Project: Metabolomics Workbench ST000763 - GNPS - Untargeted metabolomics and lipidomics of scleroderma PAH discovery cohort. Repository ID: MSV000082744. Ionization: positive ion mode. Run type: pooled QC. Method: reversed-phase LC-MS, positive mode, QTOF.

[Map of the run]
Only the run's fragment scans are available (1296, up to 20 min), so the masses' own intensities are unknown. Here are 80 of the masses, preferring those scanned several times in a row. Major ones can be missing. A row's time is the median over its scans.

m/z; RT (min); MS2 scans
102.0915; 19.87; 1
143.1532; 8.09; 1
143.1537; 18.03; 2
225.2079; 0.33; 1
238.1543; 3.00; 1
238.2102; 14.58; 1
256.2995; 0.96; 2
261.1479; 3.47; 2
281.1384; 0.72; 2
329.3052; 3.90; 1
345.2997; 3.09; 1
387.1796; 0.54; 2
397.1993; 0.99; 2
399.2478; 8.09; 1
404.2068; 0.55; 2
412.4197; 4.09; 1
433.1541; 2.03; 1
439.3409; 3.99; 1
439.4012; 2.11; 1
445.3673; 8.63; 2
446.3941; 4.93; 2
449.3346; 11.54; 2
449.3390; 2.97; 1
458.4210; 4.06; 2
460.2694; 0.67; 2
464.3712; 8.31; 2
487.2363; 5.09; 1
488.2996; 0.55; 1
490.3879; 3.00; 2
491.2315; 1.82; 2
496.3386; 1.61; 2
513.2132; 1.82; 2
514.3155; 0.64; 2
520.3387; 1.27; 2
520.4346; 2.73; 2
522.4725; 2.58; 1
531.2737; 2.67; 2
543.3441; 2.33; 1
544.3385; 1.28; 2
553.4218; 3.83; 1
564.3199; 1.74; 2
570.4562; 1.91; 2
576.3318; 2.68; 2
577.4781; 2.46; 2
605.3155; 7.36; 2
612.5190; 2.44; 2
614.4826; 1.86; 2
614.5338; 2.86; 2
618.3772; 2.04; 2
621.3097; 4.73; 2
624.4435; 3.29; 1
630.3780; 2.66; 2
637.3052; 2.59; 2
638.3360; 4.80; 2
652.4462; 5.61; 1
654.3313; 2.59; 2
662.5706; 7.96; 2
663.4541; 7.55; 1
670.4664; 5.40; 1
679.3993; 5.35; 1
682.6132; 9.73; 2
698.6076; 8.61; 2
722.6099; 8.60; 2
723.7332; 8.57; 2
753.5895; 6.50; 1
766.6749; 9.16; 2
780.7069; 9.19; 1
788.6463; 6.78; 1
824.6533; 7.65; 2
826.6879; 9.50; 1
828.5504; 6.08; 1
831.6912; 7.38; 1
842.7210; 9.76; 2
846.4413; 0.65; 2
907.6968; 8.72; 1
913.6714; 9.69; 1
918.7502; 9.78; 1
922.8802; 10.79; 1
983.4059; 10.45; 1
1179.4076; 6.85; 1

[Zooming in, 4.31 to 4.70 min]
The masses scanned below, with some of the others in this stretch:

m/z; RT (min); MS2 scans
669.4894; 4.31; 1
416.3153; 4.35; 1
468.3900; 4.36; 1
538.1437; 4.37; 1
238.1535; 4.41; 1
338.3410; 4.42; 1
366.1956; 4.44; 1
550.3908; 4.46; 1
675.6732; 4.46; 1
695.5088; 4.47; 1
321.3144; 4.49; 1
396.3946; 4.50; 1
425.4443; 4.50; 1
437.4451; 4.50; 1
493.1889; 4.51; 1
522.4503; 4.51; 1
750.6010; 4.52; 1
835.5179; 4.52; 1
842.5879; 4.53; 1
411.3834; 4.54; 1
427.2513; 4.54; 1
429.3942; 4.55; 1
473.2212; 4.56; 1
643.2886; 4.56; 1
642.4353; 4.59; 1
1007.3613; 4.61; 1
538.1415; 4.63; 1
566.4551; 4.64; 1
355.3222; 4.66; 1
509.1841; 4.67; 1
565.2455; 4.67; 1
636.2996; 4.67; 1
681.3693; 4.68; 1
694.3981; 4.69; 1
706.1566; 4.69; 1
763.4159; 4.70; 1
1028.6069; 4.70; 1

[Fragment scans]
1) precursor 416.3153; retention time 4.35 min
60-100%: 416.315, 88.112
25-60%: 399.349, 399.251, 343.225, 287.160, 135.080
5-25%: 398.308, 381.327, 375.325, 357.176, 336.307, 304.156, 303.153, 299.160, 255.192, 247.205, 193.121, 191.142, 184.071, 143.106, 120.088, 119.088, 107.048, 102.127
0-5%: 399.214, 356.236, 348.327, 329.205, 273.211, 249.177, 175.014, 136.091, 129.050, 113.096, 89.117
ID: Composition C26H42NO3+; not identified further. A better scan would help confirm this.
Assigned peaks: 416.315 = C26H42NO3+ (precursor); 398.308 = C26H40NO2+; 343.225 = C22H31O3+; 247.205 = C17H27O+; 193.121 = C12H17O2+; 143.106 = C8H15O2+; 135.080 = C9H11O+; 113.096 = C7H13O+; 102.127 = C6H16N+; 88.112 = C5H14N+

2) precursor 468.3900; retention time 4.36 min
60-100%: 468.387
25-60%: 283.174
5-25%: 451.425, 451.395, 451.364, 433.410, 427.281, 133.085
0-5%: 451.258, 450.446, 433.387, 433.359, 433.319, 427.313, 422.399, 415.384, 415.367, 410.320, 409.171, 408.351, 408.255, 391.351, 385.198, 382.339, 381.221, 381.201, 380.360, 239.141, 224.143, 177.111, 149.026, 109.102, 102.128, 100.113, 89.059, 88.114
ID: Tentative composition C24H54NO7+.
Assigned peaks: 468.387 = C24H54NO7+ (precursor); 451.364 = C24H51O7+; 283.174 = C12H27O7+
Candidates for C24H50O7 [M+NH4]+, with the chance of each: Hexaethylene glycol monododecyl ether, CCCCCCCCCCCCOCCOCCOCCOCCOCCOCCO: 45%; none of these: 55%

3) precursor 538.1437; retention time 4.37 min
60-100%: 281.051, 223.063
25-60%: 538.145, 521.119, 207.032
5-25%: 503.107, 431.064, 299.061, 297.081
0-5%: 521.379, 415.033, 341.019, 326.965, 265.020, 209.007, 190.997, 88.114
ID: Neutral losses: NH3 to 521.119, H2O + NH3 to 503.107. Formula: undetermined. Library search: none.

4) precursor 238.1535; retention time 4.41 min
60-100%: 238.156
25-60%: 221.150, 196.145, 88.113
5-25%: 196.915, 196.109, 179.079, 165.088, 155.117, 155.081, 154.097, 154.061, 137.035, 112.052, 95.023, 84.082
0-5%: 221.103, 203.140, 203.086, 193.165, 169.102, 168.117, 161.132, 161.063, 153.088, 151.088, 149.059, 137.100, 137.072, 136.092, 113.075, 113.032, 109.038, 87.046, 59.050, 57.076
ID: Small ions: 154.097 C7H12N3O+, 88.113 C5H14N+, 84.082 C5H10N+, 59.050 C3H7O+. Often a marker: 84.082 (lysine or pipecolate immonium); isomers are possible. Formula: undetermined. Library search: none.

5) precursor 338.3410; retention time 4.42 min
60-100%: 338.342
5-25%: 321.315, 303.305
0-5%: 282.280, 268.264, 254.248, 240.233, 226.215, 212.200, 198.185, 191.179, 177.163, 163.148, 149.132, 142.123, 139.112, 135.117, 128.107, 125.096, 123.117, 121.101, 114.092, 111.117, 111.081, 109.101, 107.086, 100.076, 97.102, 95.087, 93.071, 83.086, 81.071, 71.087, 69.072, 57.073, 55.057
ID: C22H43NO, seen as [M+H]+: FA 22:1 amide.
Assigned peaks: 338.342 = C22H44NO+ (precursor); 321.315 = C22H41O+; 303.305 = C22H39+; 254.248 = C16H32NO+; 240.233 = C15H30NO+; 226.215 = C14H28NO+; 212.200 = C13H26NO+; 198.185 = C12H24NO+; 177.163 = C13H21+; 163.148 = C12H19+; 149.132 = C11H17+; 142.123 = C8H16NO+; 139.112 = C9H15O+; 135.117 = C10H15+; 128.107 = C7H14NO+; 125.096 = C8H13O+; 123.117 = C9H15+; 121.101 = C9H13+; 114.092 = C6H12NO+; 111.117 = C8H15+; 111.081 = C7H11O+; 109.101 = C8H13+; 107.086 = C8H11+; 100.076 = C5H10NO+; 97.102 = C7H13+; 95.087 = C7H11+; 93.071 = C7H9+; 83.086 = C6H11+; 81.071 = C6H9+

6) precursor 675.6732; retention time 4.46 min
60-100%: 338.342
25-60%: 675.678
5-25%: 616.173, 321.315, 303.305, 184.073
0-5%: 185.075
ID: Appears at about the same time as scan 5, and together they fit one molecule, C22H43NO, as [M+H]+ there and [2M+H]+ here. So this ion is probably C44H87N2O2+.
Assigned peaks: 675.678 = C44H87N2O2+ (precursor); 338.342 = C22H44NO+; 321.315 = C22H41O+; 303.305 = C22H39+

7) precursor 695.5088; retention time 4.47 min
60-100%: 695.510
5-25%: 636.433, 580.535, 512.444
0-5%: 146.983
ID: Ion C37H73N2NaO6P+, likely [M+Na]+ of C37H73N2O6P; structure open. Likely class: Sphingolipids.
Assigned peaks: 695.510 = C37H73N2NaO6P+ (precursor); 636.433 = C34H64NNaO6P+

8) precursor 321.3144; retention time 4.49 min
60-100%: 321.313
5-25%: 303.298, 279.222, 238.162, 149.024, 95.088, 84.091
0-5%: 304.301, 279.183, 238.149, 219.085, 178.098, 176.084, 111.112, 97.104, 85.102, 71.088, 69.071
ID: Elutes with scan 5, and together they fit one molecule, C22H43NO, as [M+H]+ there and [M+H-NH3]+ here. The ion is then C22H41O+.

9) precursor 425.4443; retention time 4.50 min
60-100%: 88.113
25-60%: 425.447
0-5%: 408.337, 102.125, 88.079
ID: Small ions: 88.113 C5H14N+. Formula candidates: C27H57N2O+, score 0.23. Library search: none.

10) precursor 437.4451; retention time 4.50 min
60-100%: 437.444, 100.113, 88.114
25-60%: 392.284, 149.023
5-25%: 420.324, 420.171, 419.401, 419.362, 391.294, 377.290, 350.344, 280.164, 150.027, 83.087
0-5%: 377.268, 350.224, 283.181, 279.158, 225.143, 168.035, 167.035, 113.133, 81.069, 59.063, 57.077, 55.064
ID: Tentative composition C28H57N2O+. A better scan would help confirm this.

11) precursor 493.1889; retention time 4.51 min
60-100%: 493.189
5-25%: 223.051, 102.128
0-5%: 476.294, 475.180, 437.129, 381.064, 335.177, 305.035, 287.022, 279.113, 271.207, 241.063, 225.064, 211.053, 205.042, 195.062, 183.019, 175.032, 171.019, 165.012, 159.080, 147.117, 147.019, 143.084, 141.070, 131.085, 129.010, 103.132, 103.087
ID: Ion C25H35O6P2+, likely [M+H]+ of C25H34O6P2; structure open. Likely class: Benzene and substituted derivatives.
Assigned peaks: 493.189 = C25H35O6P2+ (precursor); 437.129 = C21H27O6P2+; 381.064 = C17H19O6P2+; 335.177 = C19H28O3P+; 305.035 = C11H15O6P2+; 287.022 = C11H13O5P2+; 271.207 = C19H27O+; 159.080 = C11H11O+; 147.117 = C11H15+
Candidates for C25H34O6P2 [M+H]+, with the chance of each: CC(C)(C)c1ccccc1OP1OCC2(CO1)COP(Oc1ccccc1C(C)(C)C)OC2: 23%; CC(C)(C)c1ccc(OP2OCC3(COP(Oc4ccccc4)OC3)CO2)c(C(C)(C)C)c1 (in silico): 13%; none of these: 64%

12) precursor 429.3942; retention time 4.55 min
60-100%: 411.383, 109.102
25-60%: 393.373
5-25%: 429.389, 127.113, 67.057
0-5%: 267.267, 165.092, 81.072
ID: Ion C26H53O4+, likely [M+H]+ of C26H52O4; structure open.
Assigned peaks: 429.389 = C26H53O4+ (precursor); 411.383 = C26H51O3+; 393.373 = C26H49O2+; 267.267 = C18H35O+; 127.113 = C8H15O+; 109.102 = C8H13+

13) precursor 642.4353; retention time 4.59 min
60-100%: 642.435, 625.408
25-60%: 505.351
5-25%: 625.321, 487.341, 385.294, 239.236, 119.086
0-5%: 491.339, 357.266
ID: Neutral losses: NH3 to 625.408. Formula candidates: C38H60NO7+, score 0.70; C33H60N3O9+, score 0.09. Top candidate: [M+NH4]+ of C38H56O7. Under C38H60NO7+: assigned product ions: 625.408 C38H57O7+, 505.351 C30H49O6+, 487.341 C30H47O5+, 385.294 C22H41O5+, 239.236 C16H31O+, 119.086 C9H11+. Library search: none.

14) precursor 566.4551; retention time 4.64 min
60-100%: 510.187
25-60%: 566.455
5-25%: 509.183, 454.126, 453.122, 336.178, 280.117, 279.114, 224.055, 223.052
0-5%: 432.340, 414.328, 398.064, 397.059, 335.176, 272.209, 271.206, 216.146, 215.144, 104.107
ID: Tentative composition C30H65NO6P+.

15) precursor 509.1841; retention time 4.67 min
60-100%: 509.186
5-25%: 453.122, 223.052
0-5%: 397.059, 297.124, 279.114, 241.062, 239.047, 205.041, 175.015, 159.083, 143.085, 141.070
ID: Reads as metal adduct ion.

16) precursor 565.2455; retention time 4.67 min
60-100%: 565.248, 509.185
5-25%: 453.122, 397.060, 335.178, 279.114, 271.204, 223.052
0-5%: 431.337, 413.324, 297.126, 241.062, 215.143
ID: Tentative composition C29H43O7P2+.
Assigned peaks: 565.248 = C29H43O7P2+ (precursor); 509.185 = C25H35O7P2+; 453.122 = C21H27O7P2+; 397.060 = C17H19O7P2+; 271.204 = C19H27O+; 223.052 = C11H12O3P+

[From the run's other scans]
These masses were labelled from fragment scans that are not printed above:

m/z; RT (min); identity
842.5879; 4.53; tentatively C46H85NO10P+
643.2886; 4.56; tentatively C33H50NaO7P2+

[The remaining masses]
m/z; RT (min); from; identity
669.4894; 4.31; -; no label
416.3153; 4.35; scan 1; probably C26H42NO3+
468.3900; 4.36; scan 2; tentatively C24H54NO7+
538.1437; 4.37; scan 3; no label
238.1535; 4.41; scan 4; no label
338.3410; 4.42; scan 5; putatively FA 22:1 amide, C22H43NO [M+H]+, usually a lab contaminant
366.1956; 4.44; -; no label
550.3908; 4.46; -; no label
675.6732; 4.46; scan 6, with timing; probably [2M+H]+ of the molecule that gives 338.3410 (putatively FA 22:1 amide), usually a lab contaminant
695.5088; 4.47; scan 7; probably C37H73N2O6P [M+Na]+
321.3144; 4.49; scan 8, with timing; probably [M+H-NH3]+ of the molecule that gives 338.3410 (putatively FA 22:1 amide), usually a lab contaminant
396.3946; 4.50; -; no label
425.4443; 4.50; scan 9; no label
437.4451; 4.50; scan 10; tentatively C28H57N2O+
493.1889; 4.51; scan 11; probably C25H34O6P2 [M+H]+
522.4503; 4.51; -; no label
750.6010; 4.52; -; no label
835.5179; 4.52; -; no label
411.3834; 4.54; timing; probably [M+H-H2O]+ of the molecule that gives 429.3942 (C26H52O4)
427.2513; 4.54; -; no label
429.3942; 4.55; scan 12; probably C26H52O4 [M+H]+
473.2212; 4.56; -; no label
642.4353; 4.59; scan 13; no label
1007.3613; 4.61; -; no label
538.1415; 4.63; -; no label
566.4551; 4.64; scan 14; tentatively C30H65NO6P+
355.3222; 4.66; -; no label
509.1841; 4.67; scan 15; probably a metal adduct ion
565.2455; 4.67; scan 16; tentatively C29H43O7P2+
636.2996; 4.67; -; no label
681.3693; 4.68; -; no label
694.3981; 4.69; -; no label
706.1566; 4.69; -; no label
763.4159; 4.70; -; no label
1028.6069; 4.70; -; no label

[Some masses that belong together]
- At 4.42 min, 3 masses probably come from one molecule, putatively FA 22:1 amide (C22H43NO), usually a lab contaminant: 338.3410 [M+H]+, 675.6732 [2M+H]+ and 321.3144 [M+H-NH3]+.
- At 4.55 min, 2 masses probably come from one molecule, C26H52O4: 429.3942 [M+H]+ and 411.3834 [M+H-H2O]+.